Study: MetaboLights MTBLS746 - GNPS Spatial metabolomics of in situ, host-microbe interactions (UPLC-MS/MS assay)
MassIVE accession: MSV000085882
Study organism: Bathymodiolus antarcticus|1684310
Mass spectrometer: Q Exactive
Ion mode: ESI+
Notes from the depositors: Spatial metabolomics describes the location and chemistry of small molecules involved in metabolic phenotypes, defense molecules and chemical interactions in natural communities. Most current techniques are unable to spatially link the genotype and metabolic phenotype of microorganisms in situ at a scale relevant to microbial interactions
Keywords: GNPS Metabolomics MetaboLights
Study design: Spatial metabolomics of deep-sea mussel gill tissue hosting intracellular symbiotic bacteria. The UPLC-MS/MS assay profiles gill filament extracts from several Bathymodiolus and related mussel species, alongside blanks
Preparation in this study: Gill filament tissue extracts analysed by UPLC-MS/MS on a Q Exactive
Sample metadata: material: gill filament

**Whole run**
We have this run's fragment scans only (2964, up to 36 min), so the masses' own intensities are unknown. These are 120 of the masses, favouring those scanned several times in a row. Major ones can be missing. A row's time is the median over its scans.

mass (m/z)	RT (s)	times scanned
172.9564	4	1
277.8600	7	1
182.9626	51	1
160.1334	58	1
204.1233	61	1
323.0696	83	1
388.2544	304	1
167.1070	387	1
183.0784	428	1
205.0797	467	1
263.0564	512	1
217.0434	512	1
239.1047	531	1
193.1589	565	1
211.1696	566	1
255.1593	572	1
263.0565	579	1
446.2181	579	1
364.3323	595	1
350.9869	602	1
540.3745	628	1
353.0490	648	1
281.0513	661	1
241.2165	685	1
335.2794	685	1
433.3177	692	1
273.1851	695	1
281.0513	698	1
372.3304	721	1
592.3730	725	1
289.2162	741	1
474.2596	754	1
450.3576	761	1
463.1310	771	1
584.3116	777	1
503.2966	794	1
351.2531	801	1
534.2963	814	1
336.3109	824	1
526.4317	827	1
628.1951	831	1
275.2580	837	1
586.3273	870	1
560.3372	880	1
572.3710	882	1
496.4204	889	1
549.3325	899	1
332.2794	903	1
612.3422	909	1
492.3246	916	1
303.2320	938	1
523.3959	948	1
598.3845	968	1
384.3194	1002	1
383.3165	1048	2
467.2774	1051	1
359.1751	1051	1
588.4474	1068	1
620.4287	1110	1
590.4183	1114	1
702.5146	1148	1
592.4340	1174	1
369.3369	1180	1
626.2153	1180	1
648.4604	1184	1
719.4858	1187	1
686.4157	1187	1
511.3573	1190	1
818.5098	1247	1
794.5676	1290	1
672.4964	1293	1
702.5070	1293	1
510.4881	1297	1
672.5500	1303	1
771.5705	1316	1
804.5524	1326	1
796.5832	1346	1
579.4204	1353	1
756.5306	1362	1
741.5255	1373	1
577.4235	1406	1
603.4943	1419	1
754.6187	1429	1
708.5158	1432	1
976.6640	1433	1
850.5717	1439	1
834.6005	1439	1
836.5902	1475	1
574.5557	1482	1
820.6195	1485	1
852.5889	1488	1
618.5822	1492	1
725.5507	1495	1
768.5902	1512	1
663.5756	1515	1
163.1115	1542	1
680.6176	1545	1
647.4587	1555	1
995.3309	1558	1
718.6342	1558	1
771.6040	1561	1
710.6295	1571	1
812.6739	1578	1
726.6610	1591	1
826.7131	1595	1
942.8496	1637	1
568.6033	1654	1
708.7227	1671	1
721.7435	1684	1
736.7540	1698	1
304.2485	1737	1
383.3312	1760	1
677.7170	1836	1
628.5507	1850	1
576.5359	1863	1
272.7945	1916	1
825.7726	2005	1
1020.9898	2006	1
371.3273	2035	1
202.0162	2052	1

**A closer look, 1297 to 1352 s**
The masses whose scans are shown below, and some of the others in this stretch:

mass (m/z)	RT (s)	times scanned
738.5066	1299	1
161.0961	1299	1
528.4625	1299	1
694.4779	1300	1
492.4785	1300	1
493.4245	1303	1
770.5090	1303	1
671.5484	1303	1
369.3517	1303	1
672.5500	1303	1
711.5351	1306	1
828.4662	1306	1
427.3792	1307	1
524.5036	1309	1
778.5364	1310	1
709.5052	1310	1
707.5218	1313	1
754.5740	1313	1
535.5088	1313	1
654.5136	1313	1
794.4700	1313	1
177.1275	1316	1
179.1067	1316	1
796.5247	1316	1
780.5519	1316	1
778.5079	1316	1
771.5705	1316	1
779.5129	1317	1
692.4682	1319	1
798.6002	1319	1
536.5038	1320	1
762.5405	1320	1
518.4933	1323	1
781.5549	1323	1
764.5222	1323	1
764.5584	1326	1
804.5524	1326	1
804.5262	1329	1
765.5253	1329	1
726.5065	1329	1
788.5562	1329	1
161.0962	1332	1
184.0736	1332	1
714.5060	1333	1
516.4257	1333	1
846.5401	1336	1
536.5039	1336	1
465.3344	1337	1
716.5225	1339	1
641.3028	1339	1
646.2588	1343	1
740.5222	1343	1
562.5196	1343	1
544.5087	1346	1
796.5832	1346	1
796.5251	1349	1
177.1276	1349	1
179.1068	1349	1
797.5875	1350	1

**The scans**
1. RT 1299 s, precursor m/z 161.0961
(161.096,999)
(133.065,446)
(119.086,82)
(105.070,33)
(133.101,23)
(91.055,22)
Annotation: The ion is C11H13O+. Confidence 1.00.
Assigned peaks: 91.055 C7H7+ loss of C4H6O; 105.070 C8H9+ loss of C3H4O; 119.086 C9H11+ loss of C2H2O; 133.065 C9H9O+ loss of C2H4; 133.101 C10H13+ loss of CO; 161.096 precursor

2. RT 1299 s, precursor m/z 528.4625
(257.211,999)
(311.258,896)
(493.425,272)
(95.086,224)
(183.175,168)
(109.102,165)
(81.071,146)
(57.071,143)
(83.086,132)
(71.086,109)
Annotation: Fragments are those of a diacylglycerol. Mass fits DG 12:0_16:1, C31H58O5, as [M+NH4]+.
Assigned peaks: 57.071 C4H9+; 71.086 C5H11+; 81.071 C6H9+; 83.086 C6H11+; 95.086 C7H11+; 109.102 C8H13+; 183.175 C12H23O+; 257.211 C15H29O3+; 493.425 C31H57O4+ loss of H2O + NH3

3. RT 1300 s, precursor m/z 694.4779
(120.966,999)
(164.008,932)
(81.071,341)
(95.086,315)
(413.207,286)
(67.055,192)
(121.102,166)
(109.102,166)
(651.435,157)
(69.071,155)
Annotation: Ion formula probably C37H70NNaO7P+. Confidence 0.74. Likely class: Glycerophospholipids.
Assigned peaks: 67.055 C5H7+; 69.071 C5H9+; 81.071 C6H9+; 95.086 C7H11+; 109.102 C8H13+; 121.102 C9H13+; 164.008 C2H8NNaO4P+; 413.207 C19H35NaO6P+

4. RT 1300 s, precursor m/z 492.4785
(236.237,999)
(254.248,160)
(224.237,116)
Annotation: A weak lead: Cer 32:1;O2, C32H63NO3, [M+H-H2O]+. Confidence 0.66.
Assigned peaks: 224.237 C15H30N+; 236.237 C16H30N+; 254.248 C16H32NO+

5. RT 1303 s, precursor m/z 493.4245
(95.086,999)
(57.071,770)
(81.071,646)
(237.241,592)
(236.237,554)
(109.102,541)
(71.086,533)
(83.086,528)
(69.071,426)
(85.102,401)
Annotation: Appears at about the same time as scan 2, and the two masses fit one molecule, C31H58O5, as [M+NH4]+ there and [M+H-H2O]+ here. The ion is then C31H57O4+.
Assigned peaks: 57.071 C4H9+; 69.071 C5H9+; 71.086 C5H11+; 81.071 C6H9+; 83.086 C6H11+; 85.102 C6H13+; 95.086 C7H11+; 109.102 C8H13+

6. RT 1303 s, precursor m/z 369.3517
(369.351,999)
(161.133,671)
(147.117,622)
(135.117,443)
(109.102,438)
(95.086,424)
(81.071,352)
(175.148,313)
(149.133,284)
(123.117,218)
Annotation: The ion is C27H45+. Confidence 1.00. Likely class: Steroids and steroid derivatives.
Assigned peaks: 81.071 C6H9+; 95.086 C7H11+; 109.102 C8H13+; 123.117 C9H15+; 135.117 C10H15+; 147.117 C11H15+; 149.133 C11H17+; 161.133 C12H17+; 175.148 C13H19+; 369.351 precursor

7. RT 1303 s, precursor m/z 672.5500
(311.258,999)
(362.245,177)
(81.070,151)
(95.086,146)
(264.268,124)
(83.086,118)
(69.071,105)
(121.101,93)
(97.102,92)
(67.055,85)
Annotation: Low-mass fragments fit 121.101 C9H13+, 97.102 C7H13+, 95.086 C7H11+, 83.086 C6H11+, 81.070 C6H9+, 69.071 C5H9+, 67.055 C5H7+.

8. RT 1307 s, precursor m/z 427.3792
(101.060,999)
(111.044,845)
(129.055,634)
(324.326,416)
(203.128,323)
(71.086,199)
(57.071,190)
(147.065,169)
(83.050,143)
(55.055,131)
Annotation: Likely formula C26H50O4 ([M+H]+, ion C26H51O4+). Confidence 0.80. Likely class: Fatty Acyls.
Structure candidates for C26H50O4 [M+H]+, most likely first: bis(8-methylnonyl) hexanedioate, CC(C)CCCCCCCOC(=O)CCCCC(=O)OCCCCCCCC(C)C 0.14; 6-icosoxy-6-oxohexanoic acid, CCCCCCCCCCCCCCCCCCCCOC(=O)CCCCC(=O)O 0.13; didecyl hexanedioate, CCCCCCCCCCOC(=O)CCCCC(=O)OCCCCCCCCCC 0.08; Dioctyl sebacate, CCCCCCCCOC(=O)CCCCCCCCC(=O)OCCCCCCCC 0.04; none of these 0.61
Assigned peaks: 55.055 C4H7+; 57.071 C4H9+; 71.086 C5H11+; 83.050 C5H7O+; 101.060 C5H9O2+; 111.044 C6H7O2+; 129.055 C6H9O3+; 147.065 C6H11O4+; 203.128 C10H19O4+

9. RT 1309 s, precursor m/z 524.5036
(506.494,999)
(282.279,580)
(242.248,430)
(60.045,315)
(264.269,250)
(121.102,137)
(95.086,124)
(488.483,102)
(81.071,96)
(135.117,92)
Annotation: Lipid Cer 33:1;O2 (C33H65NO3, [M+H]+); chains and positions are not fixed. Confidence 0.94.
Assigned peaks: 60.045 C2H6NO+; 81.071 C6H9+; 95.086 C7H11+; 121.102 C9H13+; 135.117 C10H15+; 242.248 C15H32NO+; 264.269 C18H34N+; 282.279 C18H36NO+; 488.483 C33H62NO+ loss of 2 H2O; 506.494 C33H64NO2+ loss of H2O

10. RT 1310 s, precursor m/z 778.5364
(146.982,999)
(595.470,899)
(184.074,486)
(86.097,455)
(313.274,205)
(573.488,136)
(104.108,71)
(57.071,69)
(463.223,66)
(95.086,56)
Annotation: Likely formula C42H78NO8P ([M+Na]+, ion C42H78NNaO8P+). Confidence 0.95. Likely class: Glycerophospholipids.
Assigned peaks: 57.071 C4H9+; 86.097 C5H12N+; 95.086 C7H11+; 104.108 C5H14NO+; 146.982 C2H5NaO4P+; 463.223 C23H37NaO6P+

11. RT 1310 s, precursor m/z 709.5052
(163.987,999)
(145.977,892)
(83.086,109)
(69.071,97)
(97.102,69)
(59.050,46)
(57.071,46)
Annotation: Low-mass fragments fit 97.102 C7H13+, 83.086 C6H11+, 69.071 C5H9+.

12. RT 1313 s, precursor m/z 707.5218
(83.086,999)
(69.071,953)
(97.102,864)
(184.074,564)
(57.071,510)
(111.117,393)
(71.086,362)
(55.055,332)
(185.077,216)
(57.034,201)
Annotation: Low-mass fragments fit 111.117 C8H15+, 97.102 C7H13+, 83.086 C6H11+, 71.086 C5H11+, 69.071 C5H9+.

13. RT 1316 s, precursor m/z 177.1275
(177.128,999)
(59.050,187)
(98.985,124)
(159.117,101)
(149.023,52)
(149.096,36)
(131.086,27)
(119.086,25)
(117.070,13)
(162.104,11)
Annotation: The ion is C12H17O+. Confidence 0.98.
Assigned peaks: 59.050 C3H7O+; 117.070 C9H9+ loss of C3H8O; 119.086 C9H11+ loss of C3H6O; 131.086 C10H11+ loss of C2H6O; 149.096 C10H13O+ loss of C2H4; 159.117 C12H15+ loss of H2O; 177.128 precursor

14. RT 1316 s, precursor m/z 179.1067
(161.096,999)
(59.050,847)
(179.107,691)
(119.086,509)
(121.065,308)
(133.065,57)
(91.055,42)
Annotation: Likely formula C11H14O2 ([M+H]+, ion C11H15O2+). Confidence 0.96. Likely class: Organooxygen compounds.
Structure candidates for C11H14O2 [M+H]+, most likely first: 1-[4-(2-hydroxypropan-2-yl)phenyl]ethanone, CC(=O)c1ccc(C(C)(C)O)cc1 0.31; 1-[3-(2-hydroxypropan-2-yl)phenyl]ethanone, CC(=O)c1cccc(C(C)(C)O)c1 0.08; none of these 0.61
Assigned peaks: 59.050 C3H7O+; 91.055 C7H7+ loss of C4H8O2; 119.086 C9H11+ loss of C2H4O2; 121.065 C8H9O+ loss of C3H6O; 133.065 C9H9O+ loss of C2H6O; 161.096 C11H13O+ loss of H2O; 179.107 precursor

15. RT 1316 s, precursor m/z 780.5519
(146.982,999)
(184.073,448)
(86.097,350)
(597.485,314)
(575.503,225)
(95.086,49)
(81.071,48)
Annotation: Likely formula C42H80NO8P ([M+Na]+, ion C42H80NNaO8P+). Confidence 0.96. Likely class: Glycerophospholipids.
Assigned peaks: 81.071 C6H9+; 86.097 C5H12N+; 95.086 C7H11+; 146.982 C2H5NaO4P+; 575.503 C35H68NaO4+

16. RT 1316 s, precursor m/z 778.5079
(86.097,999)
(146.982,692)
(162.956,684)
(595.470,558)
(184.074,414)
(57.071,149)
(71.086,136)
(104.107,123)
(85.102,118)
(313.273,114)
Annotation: Low-mass fragments fit 104.107 C5H14NO+, 86.097 C5H12N+, 85.102 C6H13+, 71.086 C5H11+.

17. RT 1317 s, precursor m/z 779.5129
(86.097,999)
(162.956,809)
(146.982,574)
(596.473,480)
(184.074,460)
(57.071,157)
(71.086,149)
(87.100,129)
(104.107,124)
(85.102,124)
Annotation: Low-mass fragments fit 104.107 C5H14NO+, 86.097 C5H12N+, 85.102 C6H13+, 71.086 C5H11+.

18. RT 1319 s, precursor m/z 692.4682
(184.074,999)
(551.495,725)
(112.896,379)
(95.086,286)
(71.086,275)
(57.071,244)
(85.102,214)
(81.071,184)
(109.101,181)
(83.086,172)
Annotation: Formula only (level 4): ion C39H67NO7P+; adduct uncertain.
Assigned peaks: 57.071 C4H9+; 71.086 C5H11+; 81.071 C6H9+; 83.086 C6H11+; 85.102 C6H13+; 95.086 C7H11+; 109.101 C8H13+; 184.074 C5H15NO4P+

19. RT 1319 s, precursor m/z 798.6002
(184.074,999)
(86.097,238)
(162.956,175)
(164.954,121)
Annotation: The ion is C45H85NO8P+. Confidence 1.00. Likely class: Glycerophospholipids.
Assigned peaks: 86.097 C5H12N+; 184.074 C5H15NO4P+

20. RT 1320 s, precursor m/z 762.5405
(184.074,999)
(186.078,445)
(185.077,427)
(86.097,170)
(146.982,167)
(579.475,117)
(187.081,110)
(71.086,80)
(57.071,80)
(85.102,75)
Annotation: Ion formula probably C44H77NO7P+.

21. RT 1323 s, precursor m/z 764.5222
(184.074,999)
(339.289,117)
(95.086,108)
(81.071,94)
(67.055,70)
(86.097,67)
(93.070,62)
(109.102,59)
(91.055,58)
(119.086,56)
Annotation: The ion is C43H75NO8P+. Confidence 1.00. Likely class: Glycerophospholipids.
Assigned peaks: 67.055 C5H7+; 81.071 C6H9+; 86.097 C5H12N+; 91.055 C7H7+; 93.070 C7H9+; 95.086 C7H11+; 109.102 C8H13+; 119.086 C9H11+; 184.074 C5H15NO4P+

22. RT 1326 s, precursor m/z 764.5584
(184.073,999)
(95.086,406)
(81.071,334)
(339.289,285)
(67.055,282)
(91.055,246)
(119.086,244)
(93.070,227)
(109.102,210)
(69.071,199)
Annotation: Low-mass fragments fit 119.086 C9H11+, 109.102 C8H13+, 95.086 C7H11+, 93.070 C7H9+, 91.055 C7H7+, 81.071 C6H9+, 69.071 C5H9+, 67.055 C5H7+.

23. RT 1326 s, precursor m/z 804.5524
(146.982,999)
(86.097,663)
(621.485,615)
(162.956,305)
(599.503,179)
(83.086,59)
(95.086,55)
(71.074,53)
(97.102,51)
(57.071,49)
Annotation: Likely formula C44H80NO8P ([M+Na]+, ion C44H80NNaO8P+). Confidence 0.92. Likely class: Glycerophospholipids.
Assigned peaks: 57.071 C4H9+; 83.086 C6H11+; 86.097 C5H12N+; 95.086 C7H11+; 97.102 C7H13+; 146.982 C2H5NaO4P+; 599.503 C37H68NaO4+

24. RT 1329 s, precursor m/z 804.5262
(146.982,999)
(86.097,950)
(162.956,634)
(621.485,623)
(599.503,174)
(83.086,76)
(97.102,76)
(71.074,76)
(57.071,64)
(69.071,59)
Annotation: Low-mass fragments fit 97.102 C7H13+, 86.097 C5H12N+, 83.086 C6H11+, 69.071 C5H9+.

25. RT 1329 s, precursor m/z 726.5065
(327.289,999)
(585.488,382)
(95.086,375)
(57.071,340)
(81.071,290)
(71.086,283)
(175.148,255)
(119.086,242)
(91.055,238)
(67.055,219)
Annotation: Lipid: PE 35:4 (C40H72NO8P, [M+H]+).
Assigned peaks: 57.071 C4H9+; 67.055 C5H7+; 71.086 C5H11+; 81.071 C6H9+; 91.055 C7H7+; 95.086 C7H11+; 119.086 C9H11+; 175.148 C13H19+

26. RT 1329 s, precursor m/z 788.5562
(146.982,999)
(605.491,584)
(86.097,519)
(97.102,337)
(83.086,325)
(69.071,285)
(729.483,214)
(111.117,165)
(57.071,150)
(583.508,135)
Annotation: Likely the lipid PC O-36:5 (C44H80NO7P, [M+Na]+). Confidence 0.78.
Assigned peaks: 57.071 C4H9+; 69.071 C5H9+; 83.086 C6H11+; 86.097 C5H12N+; 97.102 C7H13+; 111.117 C8H15+; 146.982 C2H5NaO4P+; 583.508 C37H68NaO3+

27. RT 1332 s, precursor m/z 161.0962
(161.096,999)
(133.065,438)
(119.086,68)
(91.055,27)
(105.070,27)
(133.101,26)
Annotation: The ion is C11H13O+. Confidence 1.00.
Assigned peaks: 91.055 C7H7+ loss of C4H6O; 105.070 C8H9+ loss of C3H4O; 119.086 C9H11+ loss of C2H2O; 133.065 C9H9O+ loss of C2H4; 133.101 C10H13+ loss of CO; 161.096 precursor

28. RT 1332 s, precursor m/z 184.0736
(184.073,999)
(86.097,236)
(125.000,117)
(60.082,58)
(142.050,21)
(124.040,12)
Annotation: The ion is C5H15NO4P+. May be an in-source fragment. Confidence 1.00.
Assigned peaks: 60.082 C3H10N+; 86.097 C5H12N+ loss of H3PO4; 125.000 C2H6O4P+ loss of C3H9N; 184.073 precursor

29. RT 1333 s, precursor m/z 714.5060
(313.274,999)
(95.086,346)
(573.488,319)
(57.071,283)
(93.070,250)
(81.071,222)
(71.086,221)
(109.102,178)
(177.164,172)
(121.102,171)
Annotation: PE 34:3, C39H72NO8P, [M+H]+; phosphatidylethanolamine by its class-specific fragments.
Assigned peaks: 57.071 C4H9+; 71.086 C5H11+; 81.071 C6H9+; 93.070 C7H9+; 95.086 C7H11+; 109.102 C8H13+; 121.102 C9H13+; 177.164 C13H21+

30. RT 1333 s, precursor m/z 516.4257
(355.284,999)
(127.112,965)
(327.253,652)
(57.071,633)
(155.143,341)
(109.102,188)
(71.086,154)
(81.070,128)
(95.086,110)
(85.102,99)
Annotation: The ion is C29H58NO6+. Confidence 1.00. Likely class: Glycerolipids.
Assigned peaks: 57.071 C4H9+; 71.086 C5H11+; 81.070 C6H9+; 85.102 C6H13+; 95.086 C7H11+; 109.102 C8H13+; 127.112 C8H15O+; 155.143 C10H19O+

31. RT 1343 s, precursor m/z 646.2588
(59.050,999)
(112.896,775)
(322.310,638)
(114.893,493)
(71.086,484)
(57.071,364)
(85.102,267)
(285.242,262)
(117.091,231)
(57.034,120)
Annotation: Low-mass fragments fit 117.091 C6H13O2+, 85.102 C6H13+, 71.086 C5H11+.

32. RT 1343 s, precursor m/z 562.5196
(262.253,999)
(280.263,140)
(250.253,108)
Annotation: The ion is C36H68NO3+.

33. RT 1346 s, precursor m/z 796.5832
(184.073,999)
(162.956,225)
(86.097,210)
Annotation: Ion formula probably C45H83NO8P+. Confidence 0.88. Likely class: Glycerophospholipids.
Assigned peaks: 86.097 C5H12N+; 184.073 C5H15NO4P+

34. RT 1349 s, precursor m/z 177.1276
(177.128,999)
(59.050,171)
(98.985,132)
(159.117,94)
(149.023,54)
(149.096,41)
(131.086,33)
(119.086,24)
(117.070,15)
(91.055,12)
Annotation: The ion is C12H17O+. Confidence 0.98.
Assigned peaks: 59.050 C3H7O+; 91.055 C7H7+ loss of C5H10O; 117.070 C9H9+ loss of C3H8O; 119.086 C9H11+ loss of C3H6O; 131.086 C10H11+ loss of C2H6O; 149.096 C10H13O+ loss of C2H4; 159.117 C12H15+ loss of H2O; 177.128 precursor

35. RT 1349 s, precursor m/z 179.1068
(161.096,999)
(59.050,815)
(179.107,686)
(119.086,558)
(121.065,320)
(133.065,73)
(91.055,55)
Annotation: Likely formula C11H14O2 ([M+H]+, ion C11H15O2+). Confidence 0.96. Likely class: Organooxygen compounds.
Structure candidates for C11H14O2 [M+H]+, most likely first: 1-[4-(2-hydroxypropan-2-yl)phenyl]ethanone, CC(=O)c1ccc(C(C)(C)O)cc1 0.31; 1-[3-(2-hydroxypropan-2-yl)phenyl]ethanone, CC(=O)c1cccc(C(C)(C)O)c1 0.08; none of these 0.61
Assigned peaks: 59.050 C3H7O+; 91.055 C7H7+ loss of C4H8O2; 119.086 C9H11+ loss of C2H4O2; 121.065 C8H9O+ loss of C3H6O; 133.065 C9H9O+ loss of C2H6O; 161.096 C11H13O+ loss of H2O; 179.107 precursor

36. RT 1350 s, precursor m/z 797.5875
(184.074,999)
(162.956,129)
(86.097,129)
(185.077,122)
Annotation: Ion formula probably C45H83NO8P+.

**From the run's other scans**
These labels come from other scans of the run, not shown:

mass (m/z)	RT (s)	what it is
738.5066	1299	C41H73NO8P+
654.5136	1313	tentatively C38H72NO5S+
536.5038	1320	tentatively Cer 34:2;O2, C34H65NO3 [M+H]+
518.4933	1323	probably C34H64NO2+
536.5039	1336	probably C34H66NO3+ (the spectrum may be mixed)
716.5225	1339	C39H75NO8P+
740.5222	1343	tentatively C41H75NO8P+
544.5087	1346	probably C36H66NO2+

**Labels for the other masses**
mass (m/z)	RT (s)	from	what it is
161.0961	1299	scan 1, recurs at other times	C11H13O+ (perhaps background, or a peak's tail)
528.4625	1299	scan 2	DG 12:0_16:1, C31H58O5 [M+NH4]+
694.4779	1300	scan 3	tentatively C37H70NNaO7P+
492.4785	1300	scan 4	tentatively Cer 32:1;O2, C32H63NO3 [M+H-H2O]+
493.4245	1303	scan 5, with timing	probably [M+H-H2O]+ of the molecule that gives 528.4625 (DG 12:0_16:1)
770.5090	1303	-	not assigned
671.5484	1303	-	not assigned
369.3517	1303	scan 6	C27H45+
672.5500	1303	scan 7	not assigned
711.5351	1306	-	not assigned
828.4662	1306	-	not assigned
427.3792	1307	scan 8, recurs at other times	probably C26H50O4 [M+H]+ (perhaps background, or a peak's tail)
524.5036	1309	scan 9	Cer 33:1;O2, C33H65NO3 [M+H]+
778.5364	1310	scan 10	probably C42H78NO8P [M+Na]+
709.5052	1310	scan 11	not assigned
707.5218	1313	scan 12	not assigned
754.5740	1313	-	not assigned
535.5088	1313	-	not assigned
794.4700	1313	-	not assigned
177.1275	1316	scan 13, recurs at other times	C12H17O+ (perhaps background, or a peak's tail)
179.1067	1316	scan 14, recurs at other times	probably C11H14O2 [M+H]+ (perhaps background, or a peak's tail)
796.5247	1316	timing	probably [M+K]+ of the molecule that gives 780.5519 (C42H80NO8P)
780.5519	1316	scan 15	probably C42H80NO8P [M+Na]+
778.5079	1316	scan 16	not assigned
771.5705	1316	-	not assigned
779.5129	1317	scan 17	not assigned
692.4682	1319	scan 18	C39H67NO7P+
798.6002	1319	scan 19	C45H85NO8P+
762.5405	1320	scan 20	tentatively C44H77NO7P+
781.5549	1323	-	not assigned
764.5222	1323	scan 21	C43H75NO8P+
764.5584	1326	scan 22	not assigned
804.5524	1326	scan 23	probably C44H80NO8P [M+Na]+
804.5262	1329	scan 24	not assigned
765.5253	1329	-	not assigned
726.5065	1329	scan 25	PE 35:4, C40H72NO8P [M+H]+
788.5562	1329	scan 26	likely PC O-36:5, C44H80NO7P [M+Na]+
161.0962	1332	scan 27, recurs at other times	C11H13O+ (perhaps background, or a peak's tail)
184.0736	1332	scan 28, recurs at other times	C5H15NO4P+ (perhaps background, or a peak's tail)
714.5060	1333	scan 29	PE 34:3, C39H72NO8P [M+H]+
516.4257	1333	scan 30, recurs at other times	C29H58NO6+ (perhaps background, or a peak's tail)
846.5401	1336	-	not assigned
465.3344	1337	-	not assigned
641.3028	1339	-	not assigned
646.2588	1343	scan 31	not assigned
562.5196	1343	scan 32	probably C36H68NO3+
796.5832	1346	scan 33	tentatively C45H83NO8P+
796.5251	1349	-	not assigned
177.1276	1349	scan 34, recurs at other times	C12H17O+ (perhaps background, or a peak's tail)
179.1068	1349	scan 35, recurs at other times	probably C11H14O2 [M+H]+ (perhaps background, or a peak's tail)
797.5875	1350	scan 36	perhaps an isotope peak of C45H83NO8P+

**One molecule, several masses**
- At 1299 s, 2 masses probably come from one molecule, DG 12:0_16:1 (C31H58O5): 528.4625 [M+NH4]+ and 493.4245 [M+H-H2O]+.
- At 1316 s, 2 masses probably come from one molecule, C42H80NO8P: 780.5519 [M+Na]+ and 796.5247 [M+K]+.